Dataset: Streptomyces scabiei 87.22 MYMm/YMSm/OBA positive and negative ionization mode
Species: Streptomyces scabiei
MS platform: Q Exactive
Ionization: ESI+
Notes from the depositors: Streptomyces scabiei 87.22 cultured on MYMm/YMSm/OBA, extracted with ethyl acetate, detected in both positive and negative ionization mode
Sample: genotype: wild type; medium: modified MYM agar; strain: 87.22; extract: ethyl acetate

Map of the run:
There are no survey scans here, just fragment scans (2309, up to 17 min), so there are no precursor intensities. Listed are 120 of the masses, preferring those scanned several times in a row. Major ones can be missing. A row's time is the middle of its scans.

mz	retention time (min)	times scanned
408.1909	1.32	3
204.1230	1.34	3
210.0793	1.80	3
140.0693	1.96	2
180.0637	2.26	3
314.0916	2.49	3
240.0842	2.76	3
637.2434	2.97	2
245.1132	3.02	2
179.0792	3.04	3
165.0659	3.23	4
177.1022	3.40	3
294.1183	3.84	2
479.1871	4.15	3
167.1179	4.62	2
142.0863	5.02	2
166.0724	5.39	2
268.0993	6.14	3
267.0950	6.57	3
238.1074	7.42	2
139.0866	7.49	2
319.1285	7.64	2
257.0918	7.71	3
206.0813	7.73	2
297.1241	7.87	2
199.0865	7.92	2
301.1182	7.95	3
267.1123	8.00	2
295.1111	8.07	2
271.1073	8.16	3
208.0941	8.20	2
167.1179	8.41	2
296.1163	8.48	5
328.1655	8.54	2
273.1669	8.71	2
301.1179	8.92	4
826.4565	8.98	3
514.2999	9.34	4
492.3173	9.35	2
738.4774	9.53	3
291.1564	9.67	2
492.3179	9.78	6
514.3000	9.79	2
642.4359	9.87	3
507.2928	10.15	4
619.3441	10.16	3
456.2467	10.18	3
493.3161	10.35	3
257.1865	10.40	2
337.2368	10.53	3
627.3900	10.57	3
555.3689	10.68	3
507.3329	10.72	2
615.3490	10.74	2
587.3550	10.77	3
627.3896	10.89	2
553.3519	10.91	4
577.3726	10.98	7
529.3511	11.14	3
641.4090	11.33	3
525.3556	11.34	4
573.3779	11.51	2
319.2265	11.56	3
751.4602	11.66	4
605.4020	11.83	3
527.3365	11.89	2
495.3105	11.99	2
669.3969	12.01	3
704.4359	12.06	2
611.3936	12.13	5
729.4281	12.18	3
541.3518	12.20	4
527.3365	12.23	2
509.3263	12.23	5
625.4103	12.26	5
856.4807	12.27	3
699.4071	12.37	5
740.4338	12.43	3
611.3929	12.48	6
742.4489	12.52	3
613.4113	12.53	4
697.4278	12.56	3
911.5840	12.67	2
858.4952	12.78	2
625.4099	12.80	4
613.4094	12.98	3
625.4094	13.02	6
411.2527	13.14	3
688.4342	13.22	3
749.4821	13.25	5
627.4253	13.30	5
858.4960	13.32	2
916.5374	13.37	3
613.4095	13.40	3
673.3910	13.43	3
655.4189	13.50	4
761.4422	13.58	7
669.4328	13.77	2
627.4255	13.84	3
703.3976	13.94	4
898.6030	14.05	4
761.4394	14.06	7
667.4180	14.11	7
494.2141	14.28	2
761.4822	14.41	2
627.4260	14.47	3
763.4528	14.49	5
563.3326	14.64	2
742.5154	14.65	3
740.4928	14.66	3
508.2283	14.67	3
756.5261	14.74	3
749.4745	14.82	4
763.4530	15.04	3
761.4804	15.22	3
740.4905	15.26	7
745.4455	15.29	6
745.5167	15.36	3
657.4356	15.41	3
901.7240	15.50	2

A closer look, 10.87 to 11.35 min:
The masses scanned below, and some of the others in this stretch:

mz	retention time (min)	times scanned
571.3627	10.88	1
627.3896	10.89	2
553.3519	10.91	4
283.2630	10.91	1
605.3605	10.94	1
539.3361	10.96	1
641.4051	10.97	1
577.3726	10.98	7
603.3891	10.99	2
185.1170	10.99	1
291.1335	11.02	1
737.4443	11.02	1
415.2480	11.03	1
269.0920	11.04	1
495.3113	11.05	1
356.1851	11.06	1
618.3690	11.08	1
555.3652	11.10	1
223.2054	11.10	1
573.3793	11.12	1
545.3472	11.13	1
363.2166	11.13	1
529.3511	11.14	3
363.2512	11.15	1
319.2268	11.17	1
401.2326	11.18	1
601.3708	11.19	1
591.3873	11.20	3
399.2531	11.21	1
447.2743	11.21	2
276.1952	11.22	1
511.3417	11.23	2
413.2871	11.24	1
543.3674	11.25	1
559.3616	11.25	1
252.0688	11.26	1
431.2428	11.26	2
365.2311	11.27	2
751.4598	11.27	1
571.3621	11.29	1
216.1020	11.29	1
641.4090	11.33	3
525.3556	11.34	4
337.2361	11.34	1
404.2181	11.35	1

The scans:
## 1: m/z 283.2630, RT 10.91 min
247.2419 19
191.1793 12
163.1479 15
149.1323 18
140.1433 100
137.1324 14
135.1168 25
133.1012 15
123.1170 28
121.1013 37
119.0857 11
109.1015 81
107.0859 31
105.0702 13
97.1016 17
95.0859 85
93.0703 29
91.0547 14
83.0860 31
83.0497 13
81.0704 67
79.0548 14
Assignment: Ion formula C18H35O2+; adduct and structure open. Confidence 1.00. Class: Fatty Acyls.
Peak formulas, by exact mass: m/z 247.2419 C18H31+ (2 H2O lost) | m/z 149.1323 C11H17+ | m/z 137.1324 C10H17+ (C8H18O2 lost) | m/z 135.1168 C10H15+ | m/z 133.1012 C10H13+ | m/z 123.1170 C9H15+ (C9H20O2 lost) | m/z 121.1013 C9H13+ | m/z 119.0857 C9H11+ | m/z 109.1015 C8H13+ (C10H22O2 lost) | m/z 107.0859 C8H11+ | m/z 105.0702 C8H9+ | m/z 97.1016 C7H13+ (C11H22O2 lost) | m/z 95.0859 C7H11+ (C11H24O2 lost) | m/z 93.0703 C7H9+ | m/z 91.0547 C7H7+ | m/z 83.0860 C6H11+ | m/z 83.0497 C5H7O+ | m/z 81.0704 C6H9+ | m/z 79.0548 C6H7+

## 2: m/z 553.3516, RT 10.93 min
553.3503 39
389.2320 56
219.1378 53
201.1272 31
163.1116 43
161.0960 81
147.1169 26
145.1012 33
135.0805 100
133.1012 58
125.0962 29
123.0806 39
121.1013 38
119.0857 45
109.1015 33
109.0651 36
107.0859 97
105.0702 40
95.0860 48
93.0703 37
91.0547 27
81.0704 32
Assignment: Ion formula C34H49O6+; adduct and structure open. Confidence 0.93.
Peak formulas, by exact mass: m/z 553.3503 precursor | m/z 389.2320 C23H33O5+ (C11H16O lost) | m/z 219.1378 C14H19O2+ | m/z 201.1272 C14H17O+ | m/z 163.1116 C11H15O+ | m/z 161.0960 C11H13O+ | m/z 147.1169 C11H15+ | m/z 145.1012 C11H13+ | m/z 135.0805 C9H11O+ | m/z 133.1012 C10H13+ | m/z 125.0962 C8H13O+ | m/z 123.0806 C8H11O+ | m/z 121.1013 C9H13+ | m/z 119.0857 C9H11+ | m/z 109.1015 C8H13+ | m/z 109.0651 C7H9O+ | m/z 107.0859 C8H11+ | m/z 105.0702 C8H9+ | m/z 95.0860 C7H11+ | m/z 93.0703 C7H9+ | m/z 91.0547 C7H7+ | m/z 81.0704 C6H9+

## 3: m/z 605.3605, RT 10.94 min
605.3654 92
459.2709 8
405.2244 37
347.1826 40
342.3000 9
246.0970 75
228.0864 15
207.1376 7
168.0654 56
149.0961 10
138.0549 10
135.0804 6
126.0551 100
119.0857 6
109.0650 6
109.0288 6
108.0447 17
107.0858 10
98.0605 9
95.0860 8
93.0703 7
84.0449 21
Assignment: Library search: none. No formula scored well. Small ions: 168.0654 C8H10NO3+, 149.0961 C10H13O+, 138.0549 C7H8NO2+, 135.0804 C9H11O+, 126.0551 C6H8NO2+, 119.0857 C9H11+, 109.0650 C7H9O+, 109.0288 C6H5O2+, 108.0447 C6H6NO+, 107.0858 C8H11+, 98.0605 C5H8NO+, 95.0860 C7H11+, 93.0703 C7H9+, 84.0449 C4H6NO+.

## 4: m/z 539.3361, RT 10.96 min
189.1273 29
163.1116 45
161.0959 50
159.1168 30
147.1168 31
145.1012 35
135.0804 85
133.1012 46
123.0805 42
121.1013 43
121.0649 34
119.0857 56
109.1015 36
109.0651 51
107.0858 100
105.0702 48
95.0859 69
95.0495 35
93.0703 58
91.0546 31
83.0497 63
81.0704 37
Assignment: Best ion formula, uncertain: C33H47O6+. Confidence 0.79.
Peak formulas, by exact mass: m/z 189.1273 C13H17O+ | m/z 163.1116 C11H15O+ | m/z 161.0959 C11H13O+ | m/z 159.1168 C12H15+ | m/z 147.1168 C11H15+ | m/z 145.1012 C11H13+ | m/z 135.0804 C9H11O+ | m/z 133.1012 C10H13+ | m/z 123.0805 C8H11O+ | m/z 121.1013 C9H13+ | m/z 121.0649 C8H9O+ | m/z 119.0857 C9H11+ | m/z 109.1015 C8H13+ | m/z 109.0651 C7H9O+ | m/z 107.0858 C8H11+ | m/z 105.0702 C8H9+ | m/z 95.0859 C7H11+ | m/z 95.0495 C6H7O+ | m/z 93.0703 C7H9+ | m/z 91.0546 C7H7+ | m/z 83.0497 C5H7O+ | m/z 81.0704 C6H9+

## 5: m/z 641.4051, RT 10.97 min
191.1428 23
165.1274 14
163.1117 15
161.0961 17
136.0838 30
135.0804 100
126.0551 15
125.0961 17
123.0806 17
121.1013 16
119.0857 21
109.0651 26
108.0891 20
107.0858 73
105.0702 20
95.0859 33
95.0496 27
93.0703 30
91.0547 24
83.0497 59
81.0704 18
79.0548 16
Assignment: Best formula C38H56O8 as [M+H]+; not identified further.
Peak formulas, by exact mass: m/z 191.1428 C13H19O+ | m/z 165.1274 C11H17O+ | m/z 163.1117 C11H15O+ | m/z 161.0961 C11H13O+ | m/z 135.0804 C9H11O+ | m/z 125.0961 C8H13O+ | m/z 123.0806 C8H11O+ | m/z 121.1013 C9H13+ | m/z 119.0857 C9H11+ | m/z 109.0651 C7H9O+ | m/z 107.0858 C8H11+ | m/z 105.0702 C8H9+ | m/z 95.0859 C7H11+ | m/z 95.0496 C6H7O+ | m/z 93.0703 C7H9+ | m/z 91.0547 C7H7+ | m/z 83.0497 C5H7O+ | m/z 81.0704 C6H9+ | m/z 79.0548 C6H7+

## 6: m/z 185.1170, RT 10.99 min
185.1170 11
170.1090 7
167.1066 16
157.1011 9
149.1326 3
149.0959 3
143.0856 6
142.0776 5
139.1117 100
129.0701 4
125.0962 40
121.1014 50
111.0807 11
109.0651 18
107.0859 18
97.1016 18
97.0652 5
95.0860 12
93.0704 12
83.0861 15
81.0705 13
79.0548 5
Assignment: Ion formula C10H17O3+; adduct and structure open. Possibly formed in the source. Confidence 1.00.
Peak formulas, by exact mass: m/z 185.1170 precursor | m/z 167.1066 C10H15O2+ (H2O lost) | m/z 139.1117 C9H15O+ (CH2O2 lost) | m/z 125.0962 C8H13O+ (C2H4O2 lost) | m/z 121.1014 C9H13+ (CH2O2 + H2O lost) | m/z 111.0807 C7H11O+ (C3H6O2 lost) | m/z 109.0651 C7H9O+ (C3H8O2 lost) | m/z 107.0859 C8H11+ (C2H6O3 lost) | m/z 97.1016 C7H13+ (C3H4O3 lost) | m/z 97.0652 C6H9O+ (C4H8O2 lost) | m/z 95.0860 C7H11+ (C3H6O3 lost) | m/z 93.0704 C7H9+ (C3H8O3 lost) | m/z 83.0861 C6H11+ (C4H6O3 lost) | m/z 81.0705 C6H9+ (C4H8O3 lost) | m/z 79.0548 C6H7+ (C4H10O3 lost)

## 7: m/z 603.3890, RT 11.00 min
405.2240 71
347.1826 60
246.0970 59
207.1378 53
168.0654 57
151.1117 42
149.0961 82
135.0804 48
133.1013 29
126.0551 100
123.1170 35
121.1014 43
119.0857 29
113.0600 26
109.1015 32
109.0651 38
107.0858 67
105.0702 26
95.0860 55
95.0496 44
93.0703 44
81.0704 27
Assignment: Best ion formula, uncertain: C35H55O8+. Confidence 0.63.
Peak formulas, by exact mass: m/z 207.1378 C13H19O2+ | m/z 151.1117 C10H15O+ | m/z 149.0961 C10H13O+ | m/z 135.0804 C9H11O+ | m/z 133.1013 C10H13+ | m/z 123.1170 C9H15+ | m/z 121.1014 C9H13+ | m/z 119.0857 C9H11+ | m/z 113.0600 C6H9O2+ | m/z 109.1015 C8H13+ | m/z 109.0651 C7H9O+ | m/z 107.0858 C8H11+ | m/z 105.0702 C8H9+ | m/z 95.0860 C7H11+ | m/z 95.0496 C6H7O+ | m/z 93.0703 C7H9+ | m/z 81.0704 C6H9+

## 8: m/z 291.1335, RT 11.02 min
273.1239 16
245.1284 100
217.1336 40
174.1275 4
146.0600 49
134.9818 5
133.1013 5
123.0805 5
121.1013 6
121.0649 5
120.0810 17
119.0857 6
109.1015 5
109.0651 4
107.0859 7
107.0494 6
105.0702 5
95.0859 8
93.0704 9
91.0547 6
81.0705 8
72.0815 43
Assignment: Likely formula C15H18N2O4 ([M+H]+, ion C15H19N2O4+). Confidence 0.91. Class: Carboxylic acids and derivatives.
Peak formulas, by exact mass: m/z 273.1239 C15H17N2O3+ (H2O lost) | m/z 245.1284 C14H17N2O2+ (CH2O2 lost) | m/z 217.1336 C13H17N2O+ (C2H2O3 lost) | m/z 174.1275 C12H16N+ (C3H3NO4 lost) | m/z 146.0600 C9H8NO+ (C6H11NO3 lost) | m/z 133.1013 C10H13+ (C5H6N2O4 lost) | m/z 123.0805 C8H11O+ (C7H8N2O3 lost) | m/z 121.1013 C9H13+ (C6H6N2O4 lost) | m/z 121.0649 C8H9O+ (C7H10N2O3 lost) | m/z 120.0810 C8H10N+ (C7H9NO4 lost) | m/z 119.0857 C9H11+ (C6H8N2O4 lost) | m/z 109.1015 C8H13+ (C7H6N2O4 lost) | m/z 109.0651 C7H9O+ (C8H10N2O3 lost) | m/z 107.0859 C8H11+ (C7H8N2O4 lost) | m/z 107.0494 C7H7O+ (C8H12N2O3 lost) | m/z 105.0702 C8H9+ (C7H10N2O4 lost) | m/z 95.0859 C7H11+ (C8H8N2O4 lost) | m/z 93.0704 C7H9+ (C8H10N2O4 lost) | m/z 91.0547 C7H7+ | m/z 81.0705 C6H9+ | m/z 72.0815 C4H10N+

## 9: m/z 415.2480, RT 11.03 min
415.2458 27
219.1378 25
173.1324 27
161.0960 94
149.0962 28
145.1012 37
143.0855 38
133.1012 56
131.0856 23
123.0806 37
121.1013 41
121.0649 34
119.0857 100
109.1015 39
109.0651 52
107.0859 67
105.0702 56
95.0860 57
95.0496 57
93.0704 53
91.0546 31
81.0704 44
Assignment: Ion formula C25H35O5+; adduct and structure open. Confidence 0.98.
Peak formulas, by exact mass: m/z 415.2458 precursor | m/z 219.1378 C14H19O2+ (C11H16O3 lost) | m/z 173.1324 C13H17+ | m/z 161.0960 C11H13O+ | m/z 149.0962 C10H13O+ | m/z 145.1012 C11H13+ | m/z 143.0855 C11H11+ | m/z 133.1012 C10H13+ | m/z 131.0856 C10H11+ | m/z 123.0806 C8H11O+ | m/z 121.1013 C9H13+ | m/z 121.0649 C8H9O+ | m/z 119.0857 C9H11+ | m/z 109.1015 C8H13+ | m/z 109.0651 C7H9O+ | m/z 107.0859 C8H11+ | m/z 105.0702 C8H9+ | m/z 95.0860 C7H11+ | m/z 95.0496 C6H7O+ | m/z 93.0704 C7H9+ | m/z 91.0546 C7H7+ | m/z 81.0704 C6H9+

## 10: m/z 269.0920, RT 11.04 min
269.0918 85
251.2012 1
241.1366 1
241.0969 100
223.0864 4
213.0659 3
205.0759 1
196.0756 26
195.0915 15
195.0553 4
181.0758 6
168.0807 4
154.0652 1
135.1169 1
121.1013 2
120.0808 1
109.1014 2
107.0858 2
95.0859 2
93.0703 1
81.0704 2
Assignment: Ion formula C15H13N2O3+; adduct and structure open. Confidence 1.00. Class: Harmala alkaloids.
Peak formulas, by exact mass: m/z 269.0918 precursor | m/z 241.0969 C14H13N2O2+ (CO lost) | m/z 196.0756 C13H10NO+ (C2H3NO2 lost) | m/z 195.0915 C13H11N2+ (C2H2O3 lost) | m/z 181.0758 C12H9N2+ (C3H4O3 lost)

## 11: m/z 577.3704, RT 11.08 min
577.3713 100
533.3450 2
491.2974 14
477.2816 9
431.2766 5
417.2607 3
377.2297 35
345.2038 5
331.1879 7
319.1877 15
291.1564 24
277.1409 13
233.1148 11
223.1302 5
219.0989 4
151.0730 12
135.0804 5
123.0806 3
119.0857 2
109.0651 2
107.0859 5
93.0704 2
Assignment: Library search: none. No formula scored well. Small ions: 135.0804 C9H11O+, 123.0806 C8H11O+, 119.0857 C9H11+, 109.0651 C7H9O+, 107.0859 C8H11+, 93.0704 C7H9+.

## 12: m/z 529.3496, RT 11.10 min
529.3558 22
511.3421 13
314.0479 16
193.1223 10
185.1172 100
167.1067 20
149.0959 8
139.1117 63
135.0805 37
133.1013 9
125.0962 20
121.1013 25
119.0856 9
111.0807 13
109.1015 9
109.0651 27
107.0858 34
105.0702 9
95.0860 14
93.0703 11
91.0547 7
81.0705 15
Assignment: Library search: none. Candidate ion formulas, none certain: C25H54O9P+, score 0.53; C30H50NaO6+, score 0.23; C27H49N2O8+, score 0.13. Top candidate: [M+H]+ of C25H53O9P. Under C25H54O9P+: fragment formulas: 193.1223 C12H17O2+, 185.1172 C10H17O3+, 167.1067 C10H15O2+, 149.0959 C10H13O+, 139.1117 C9H15O+, 135.0805 C9H11O+, 133.1013 C10H13+, 125.0962 C8H13O+, 121.1013 C9H13+, 119.0856 C9H11+, 111.0807 C7H11O+, 109.1015 C8H13+, 109.0651 C7H9O+, 107.0858 C8H11+, 105.0702 C8H9+, 95.0860 C7H11+, 93.0703 C7H9+, 91.0547 C7H7+, 81.0705 C6H9+.

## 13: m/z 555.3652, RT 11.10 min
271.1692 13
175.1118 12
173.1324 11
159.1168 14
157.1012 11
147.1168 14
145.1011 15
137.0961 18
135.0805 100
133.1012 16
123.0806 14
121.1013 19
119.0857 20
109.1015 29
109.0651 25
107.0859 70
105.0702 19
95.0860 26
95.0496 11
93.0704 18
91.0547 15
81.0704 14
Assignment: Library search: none. Candidate ion formulas, none certain: C27H56O9P+, score 0.68; C32H52NaO6+, score 0.16; C29H51N2O8+, score 0.11. Top candidate: [M+H]+ of C27H55O9P. Under C27H56O9P+: assigned ions: 271.1692 C18H23O2+, 175.1118 C12H15O+, 173.1324 C13H17+, 159.1168 C12H15+, 157.1012 C12H13+, 147.1168 C11H15+, 145.1011 C11H13+, 137.0961 C9H13O+, 135.0805 C9H11O+, 133.1012 C10H13+, 123.0806 C8H11O+, 121.1013 C9H13+, 119.0857 C9H11+, 109.1015 C8H13+, 109.0651 C7H9O+, 107.0859 C8H11+, 105.0702 C8H9+, 95.0860 C7H11+, 95.0496 C6H7O+, 93.0704 C7H9+, 91.0547 C7H7+, 81.0704 C6H9+.

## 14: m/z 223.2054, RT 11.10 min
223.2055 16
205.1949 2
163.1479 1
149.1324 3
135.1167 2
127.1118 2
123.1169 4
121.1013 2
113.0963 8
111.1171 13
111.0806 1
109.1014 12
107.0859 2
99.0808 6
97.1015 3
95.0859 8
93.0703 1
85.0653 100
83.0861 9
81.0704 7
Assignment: Ion formula C15H27O+; adduct and structure open. Confidence 1.00.
Peak formulas, by exact mass: m/z 223.2055 precursor | m/z 113.0963 C7H13O+ (C8H14 lost) | m/z 111.1171 C8H15+ (C7H12O lost) | m/z 109.1014 C8H13+ (C7H14O lost) | m/z 99.0808 C6H11O+ (C9H16 lost) | m/z 95.0859 C7H11+ (C8H16O lost) | m/z 85.0653 C5H9O+ (C10H18 lost) | m/z 83.0861 C6H11+ (C9H16O lost) | m/z 81.0704 C6H9+ (C9H18O lost)

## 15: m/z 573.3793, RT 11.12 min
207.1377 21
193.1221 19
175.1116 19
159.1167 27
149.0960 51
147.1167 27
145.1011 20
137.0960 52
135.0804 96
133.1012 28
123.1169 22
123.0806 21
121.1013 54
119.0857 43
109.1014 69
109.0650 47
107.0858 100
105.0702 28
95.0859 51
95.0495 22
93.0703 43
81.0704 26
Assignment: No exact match. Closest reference: alisol A 24-acetate, CC(=O)OC(C(O)CC(C)C1=C2CC(O)C3C4(C)CCC(=O)C(C)(C)C4CCC3(C)C2(C)CC1)C(C)(C)O ([M+H-H2O]+ 515.3731), shifted by +58.0055 (+C2H2O2). Ion formula C34H53O7+. Treat the relationship as a lead only.
Peak formulas, by exact mass: m/z 207.1377 C13H19O2+ | m/z 193.1221 C12H17O2+ | m/z 159.1167 C12H15+ | m/z 149.0960 C10H13O+ | m/z 147.1167 C11H15+ | m/z 145.1011 C11H13+ | m/z 137.0960 C9H13O+ | m/z 135.0804 C9H11O+ | m/z 133.1012 C10H13+ | m/z 123.1169 C9H15+ | m/z 123.0806 C8H11O+ | m/z 121.1013 C9H13+ | m/z 119.0857 C9H11+ | m/z 109.1014 C8H13+ | m/z 109.0650 C7H9O+ | m/z 107.0858 C8H11+ | m/z 105.0702 C8H9+ | m/z 95.0859 C7H11+ | m/z 93.0703 C7H9+ | m/z 81.0704 C6H9+

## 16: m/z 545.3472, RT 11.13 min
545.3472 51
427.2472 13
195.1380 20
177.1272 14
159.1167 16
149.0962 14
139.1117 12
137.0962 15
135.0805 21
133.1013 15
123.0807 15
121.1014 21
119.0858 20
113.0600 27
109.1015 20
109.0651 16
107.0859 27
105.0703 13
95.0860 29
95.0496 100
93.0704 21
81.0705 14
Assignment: Ion formula C32H49O7+; adduct and structure open. Confidence 1.00.
Peak formulas, by exact mass: m/z 545.3472 precursor | m/z 195.1380 C12H19O2+ | m/z 177.1272 C12H17O+ | m/z 159.1167 C12H15+ | m/z 149.0962 C10H13O+ | m/z 139.1117 C9H15O+ | m/z 137.0962 C9H13O+ | m/z 135.0805 C9H11O+ | m/z 133.1013 C10H13+ | m/z 123.0807 C8H11O+ | m/z 121.1014 C9H13+ | m/z 119.0858 C9H11+ | m/z 113.0600 C6H9O2+ | m/z 109.1015 C8H13+ | m/z 109.0651 C7H9O+ | m/z 107.0859 C8H11+ | m/z 105.0703 C8H9+ | m/z 95.0860 C7H11+ | m/z 95.0496 C6H7O+ | m/z 93.0704 C7H9+ | m/z 81.0705 C6H9+

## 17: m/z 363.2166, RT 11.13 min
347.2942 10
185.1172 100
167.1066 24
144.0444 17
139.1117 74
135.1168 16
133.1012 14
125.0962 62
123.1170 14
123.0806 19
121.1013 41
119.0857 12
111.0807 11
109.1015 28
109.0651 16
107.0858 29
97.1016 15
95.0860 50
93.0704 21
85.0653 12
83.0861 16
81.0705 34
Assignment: Best formula C21H30O5 as [M+H]+; not identified further.
Peak formulas, by exact mass: m/z 185.1172 C10H17O3+ (C11H14O2 lost) | m/z 167.1066 C10H15O2+ (C11H16O3 lost) | m/z 139.1117 C9H15O+ | m/z 135.1168 C10H15+ | m/z 133.1012 C10H13+ | m/z 125.0962 C8H13O+ | m/z 123.1170 C9H15+ | m/z 123.0806 C8H11O+ | m/z 121.1013 C9H13+ | m/z 119.0857 C9H11+ | m/z 111.0807 C7H11O+ | m/z 109.1015 C8H13+ | m/z 109.0651 C7H9O+ | m/z 107.0858 C8H11+ | m/z 97.1016 C7H13+ | m/z 95.0860 C7H11+ | m/z 93.0704 C7H9+ | m/z 85.0653 C5H9O+ | m/z 83.0861 C6H11+ | m/z 81.0705 C6H9+

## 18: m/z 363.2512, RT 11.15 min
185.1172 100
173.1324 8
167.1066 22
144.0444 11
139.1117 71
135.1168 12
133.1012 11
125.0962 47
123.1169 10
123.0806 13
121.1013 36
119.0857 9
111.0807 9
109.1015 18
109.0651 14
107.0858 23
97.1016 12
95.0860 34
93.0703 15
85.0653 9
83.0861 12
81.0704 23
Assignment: Best ion formula, uncertain: C22H35O4+. Confidence 0.65.
Peak formulas, by exact mass: m/z 185.1172 C10H17O3+ (C12H18O lost) | m/z 173.1324 C13H17+ (C9H18O4 lost) | m/z 167.1066 C10H15O2+ (C12H20O2 lost) | m/z 139.1117 C9H15O+ | m/z 135.1168 C10H15+ | m/z 133.1012 C10H13+ | m/z 125.0962 C8H13O+ | m/z 123.1169 C9H15+ | m/z 123.0806 C8H11O+ | m/z 121.1013 C9H13+ | m/z 119.0857 C9H11+ | m/z 111.0807 C7H11O+ | m/z 109.1015 C8H13+ | m/z 109.0651 C7H9O+ | m/z 107.0858 C8H11+ | m/z 97.1016 C7H13+ | m/z 95.0860 C7H11+ | m/z 93.0703 C7H9+ | m/z 85.0653 C5H9O+ | m/z 83.0861 C6H11+ | m/z 81.0704 C6H9+

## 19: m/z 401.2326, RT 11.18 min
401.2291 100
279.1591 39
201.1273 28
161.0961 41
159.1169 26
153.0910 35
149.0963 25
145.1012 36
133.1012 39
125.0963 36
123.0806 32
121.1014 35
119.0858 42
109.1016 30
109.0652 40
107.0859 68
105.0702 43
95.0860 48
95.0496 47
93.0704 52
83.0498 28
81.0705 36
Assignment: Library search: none. No formula scored well. Small ions: 159.1169 C12H15+, 149.0963 C10H13O+, 145.1012 C11H13+, 133.1012 C10H13+, 125.0963 C8H13O+, 123.0806 C8H11O+, 121.1014 C9H13+, 119.0858 C9H11+, 109.1016 C8H13+, 109.0652 C7H9O+, 107.0859 C8H11+, 105.0702 C8H9+, 95.0860 C7H11+, 95.0496 C6H7O+, 93.0704 C7H9+, 81.0705 C6H9+.

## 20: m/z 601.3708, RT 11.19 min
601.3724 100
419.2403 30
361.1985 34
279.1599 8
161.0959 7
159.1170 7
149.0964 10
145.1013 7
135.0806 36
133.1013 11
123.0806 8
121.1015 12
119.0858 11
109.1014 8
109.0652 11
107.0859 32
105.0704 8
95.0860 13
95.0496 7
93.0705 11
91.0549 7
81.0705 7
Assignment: Likely formula C33H54O8 ([M+Na]+, ion C33H54NaO8+). This scan alone may not settle the call. Confidence 0.74.
Peak formulas, by exact mass: m/z 601.3724 precursor | m/z 419.2403 C22H36NaO6+ (C11H18O2 lost) | m/z 361.1985 C19H30NaO5+ | m/z 279.1599 C16H23O4+ | m/z 161.0959 C11H13O+ | m/z 159.1170 C12H15+ | m/z 149.0964 C10H13O+ | m/z 145.1013 C11H13+ | m/z 135.0806 C9H11O+ | m/z 133.1013 C10H13+ | m/z 123.0806 C8H11O+ | m/z 121.1015 C9H13+ | m/z 119.0858 C9H11+ | m/z 109.1014 C8H13+ | m/z 109.0652 C7H9O+ | m/z 107.0859 C8H11+ | m/z 105.0704 C8H9+ | m/z 95.0860 C7H11+ | m/z 95.0496 C6H7O+ | m/z 93.0705 C7H9+ | m/z 91.0549 C7H7+ | m/z 81.0705 C6H9+

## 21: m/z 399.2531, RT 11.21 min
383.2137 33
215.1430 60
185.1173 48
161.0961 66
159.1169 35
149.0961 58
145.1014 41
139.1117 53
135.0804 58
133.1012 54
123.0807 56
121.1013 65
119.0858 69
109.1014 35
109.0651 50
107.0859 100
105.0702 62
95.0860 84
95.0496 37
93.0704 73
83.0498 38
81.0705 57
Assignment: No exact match. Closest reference: a known compound, COC(=O)C1(C)CCC2(C)CCC3(C)C(=C2C1)CC(=O)C1C2(C)CCC(=O)C(C)(C)C2CCC13C ([M+H]+ 483.3469), shifted by -84.0939 (-C6H12). So [M+H]+ of C25H34O4. The formula is firmer than the structure.
Peak formulas, by exact mass: m/z 215.1430 C15H19O+ (C10H16O3 lost) | m/z 161.0961 C11H13O+ | m/z 159.1169 C12H15+ | m/z 149.0961 C10H13O+ | m/z 145.1014 C11H13+ | m/z 135.0804 C9H11O+ | m/z 133.1012 C10H13+ | m/z 123.0807 C8H11O+ | m/z 121.1013 C9H13+ | m/z 119.0858 C9H11+ | m/z 109.1014 C8H13+ | m/z 109.0651 C7H9O+ | m/z 107.0859 C8H11+ | m/z 105.0702 C8H9+ | m/z 95.0860 C7H11+ | m/z 95.0496 C6H7O+ | m/z 93.0704 C7H9+ | m/z 83.0498 C5H7O+ | m/z 81.0705 C6H9+

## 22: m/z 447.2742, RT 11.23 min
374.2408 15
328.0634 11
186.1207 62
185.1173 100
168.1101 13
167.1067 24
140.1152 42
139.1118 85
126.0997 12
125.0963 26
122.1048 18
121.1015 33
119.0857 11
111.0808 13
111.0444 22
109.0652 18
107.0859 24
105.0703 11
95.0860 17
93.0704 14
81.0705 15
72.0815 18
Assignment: Best ion formula, uncertain: C26H39O6+. Confidence 0.63.
Peak formulas, by exact mass: m/z 185.1173 C10H17O3+ | m/z 167.1067 C10H15O2+ | m/z 139.1118 C9H15O+ | m/z 125.0963 C8H13O+ | m/z 121.1015 C9H13+ | m/z 119.0857 C9H11+ | m/z 111.0808 C7H11O+ | m/z 111.0444 C6H7O2+ | m/z 109.0652 C7H9O+ | m/z 107.0859 C8H11+ | m/z 105.0703 C8H9+ | m/z 95.0860 C7H11+ | m/z 93.0704 C7H9+ | m/z 81.0705 C6H9+

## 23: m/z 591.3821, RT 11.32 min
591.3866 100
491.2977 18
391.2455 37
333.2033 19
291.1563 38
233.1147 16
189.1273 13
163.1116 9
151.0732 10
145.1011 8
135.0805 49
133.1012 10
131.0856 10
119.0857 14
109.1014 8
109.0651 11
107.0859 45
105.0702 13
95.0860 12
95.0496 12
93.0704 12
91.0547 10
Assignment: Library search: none. No formula scored well. Small ions: 163.1116 C11H15O+, 145.1011 C11H13+, 135.0805 C9H11O+, 133.1012 C10H13+, 131.0856 C10H11+, 119.0857 C9H11+, 109.1014 C8H13+, 109.0651 C7H9O+, 107.0859 C8H11+, 105.0702 C8H9+, 95.0860 C7H11+, 95.0496 C6H7O+, 93.0704 C7H9+, 91.0547 C7H7+.

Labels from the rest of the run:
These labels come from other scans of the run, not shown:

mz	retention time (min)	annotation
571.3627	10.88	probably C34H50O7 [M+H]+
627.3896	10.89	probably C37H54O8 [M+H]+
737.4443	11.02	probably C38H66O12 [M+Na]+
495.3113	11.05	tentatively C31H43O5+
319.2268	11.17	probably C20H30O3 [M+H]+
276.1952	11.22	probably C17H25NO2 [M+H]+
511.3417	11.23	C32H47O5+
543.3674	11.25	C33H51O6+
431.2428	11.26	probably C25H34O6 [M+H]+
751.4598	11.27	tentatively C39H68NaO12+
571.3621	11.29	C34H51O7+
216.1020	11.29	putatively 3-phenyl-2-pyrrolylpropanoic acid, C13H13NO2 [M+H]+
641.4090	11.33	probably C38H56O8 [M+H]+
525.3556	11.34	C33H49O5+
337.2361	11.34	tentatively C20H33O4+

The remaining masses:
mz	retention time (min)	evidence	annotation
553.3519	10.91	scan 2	C34H49O6+
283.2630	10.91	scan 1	C18H35O2+
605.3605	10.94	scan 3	unknown
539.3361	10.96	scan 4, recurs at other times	tentatively C33H47O6+ (perhaps background, or a peak's tail)
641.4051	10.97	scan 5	probably C38H56O8 [M+H]+
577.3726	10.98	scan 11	unknown
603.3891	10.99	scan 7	tentatively C35H55O8+
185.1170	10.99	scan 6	C10H17O3+
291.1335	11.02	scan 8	probably C15H18N2O4 [M+H]+
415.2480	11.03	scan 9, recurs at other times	C25H35O5+ (perhaps background, or a peak's tail)
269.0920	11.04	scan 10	C15H13N2O3+
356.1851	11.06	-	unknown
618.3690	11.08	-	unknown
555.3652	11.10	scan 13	unknown
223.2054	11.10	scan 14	C15H27O+
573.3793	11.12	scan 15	C34H53O7+
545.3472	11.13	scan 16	C32H49O7+
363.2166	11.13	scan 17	probably C21H30O5 [M+H]+
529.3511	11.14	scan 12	unknown
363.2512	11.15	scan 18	tentatively C22H35O4+
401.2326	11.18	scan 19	unknown
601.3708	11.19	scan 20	probably C33H54O8 [M+Na]+
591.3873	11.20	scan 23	unknown
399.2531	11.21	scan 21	probably C25H34O4 [M+H]+
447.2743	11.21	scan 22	tentatively C26H39O6+
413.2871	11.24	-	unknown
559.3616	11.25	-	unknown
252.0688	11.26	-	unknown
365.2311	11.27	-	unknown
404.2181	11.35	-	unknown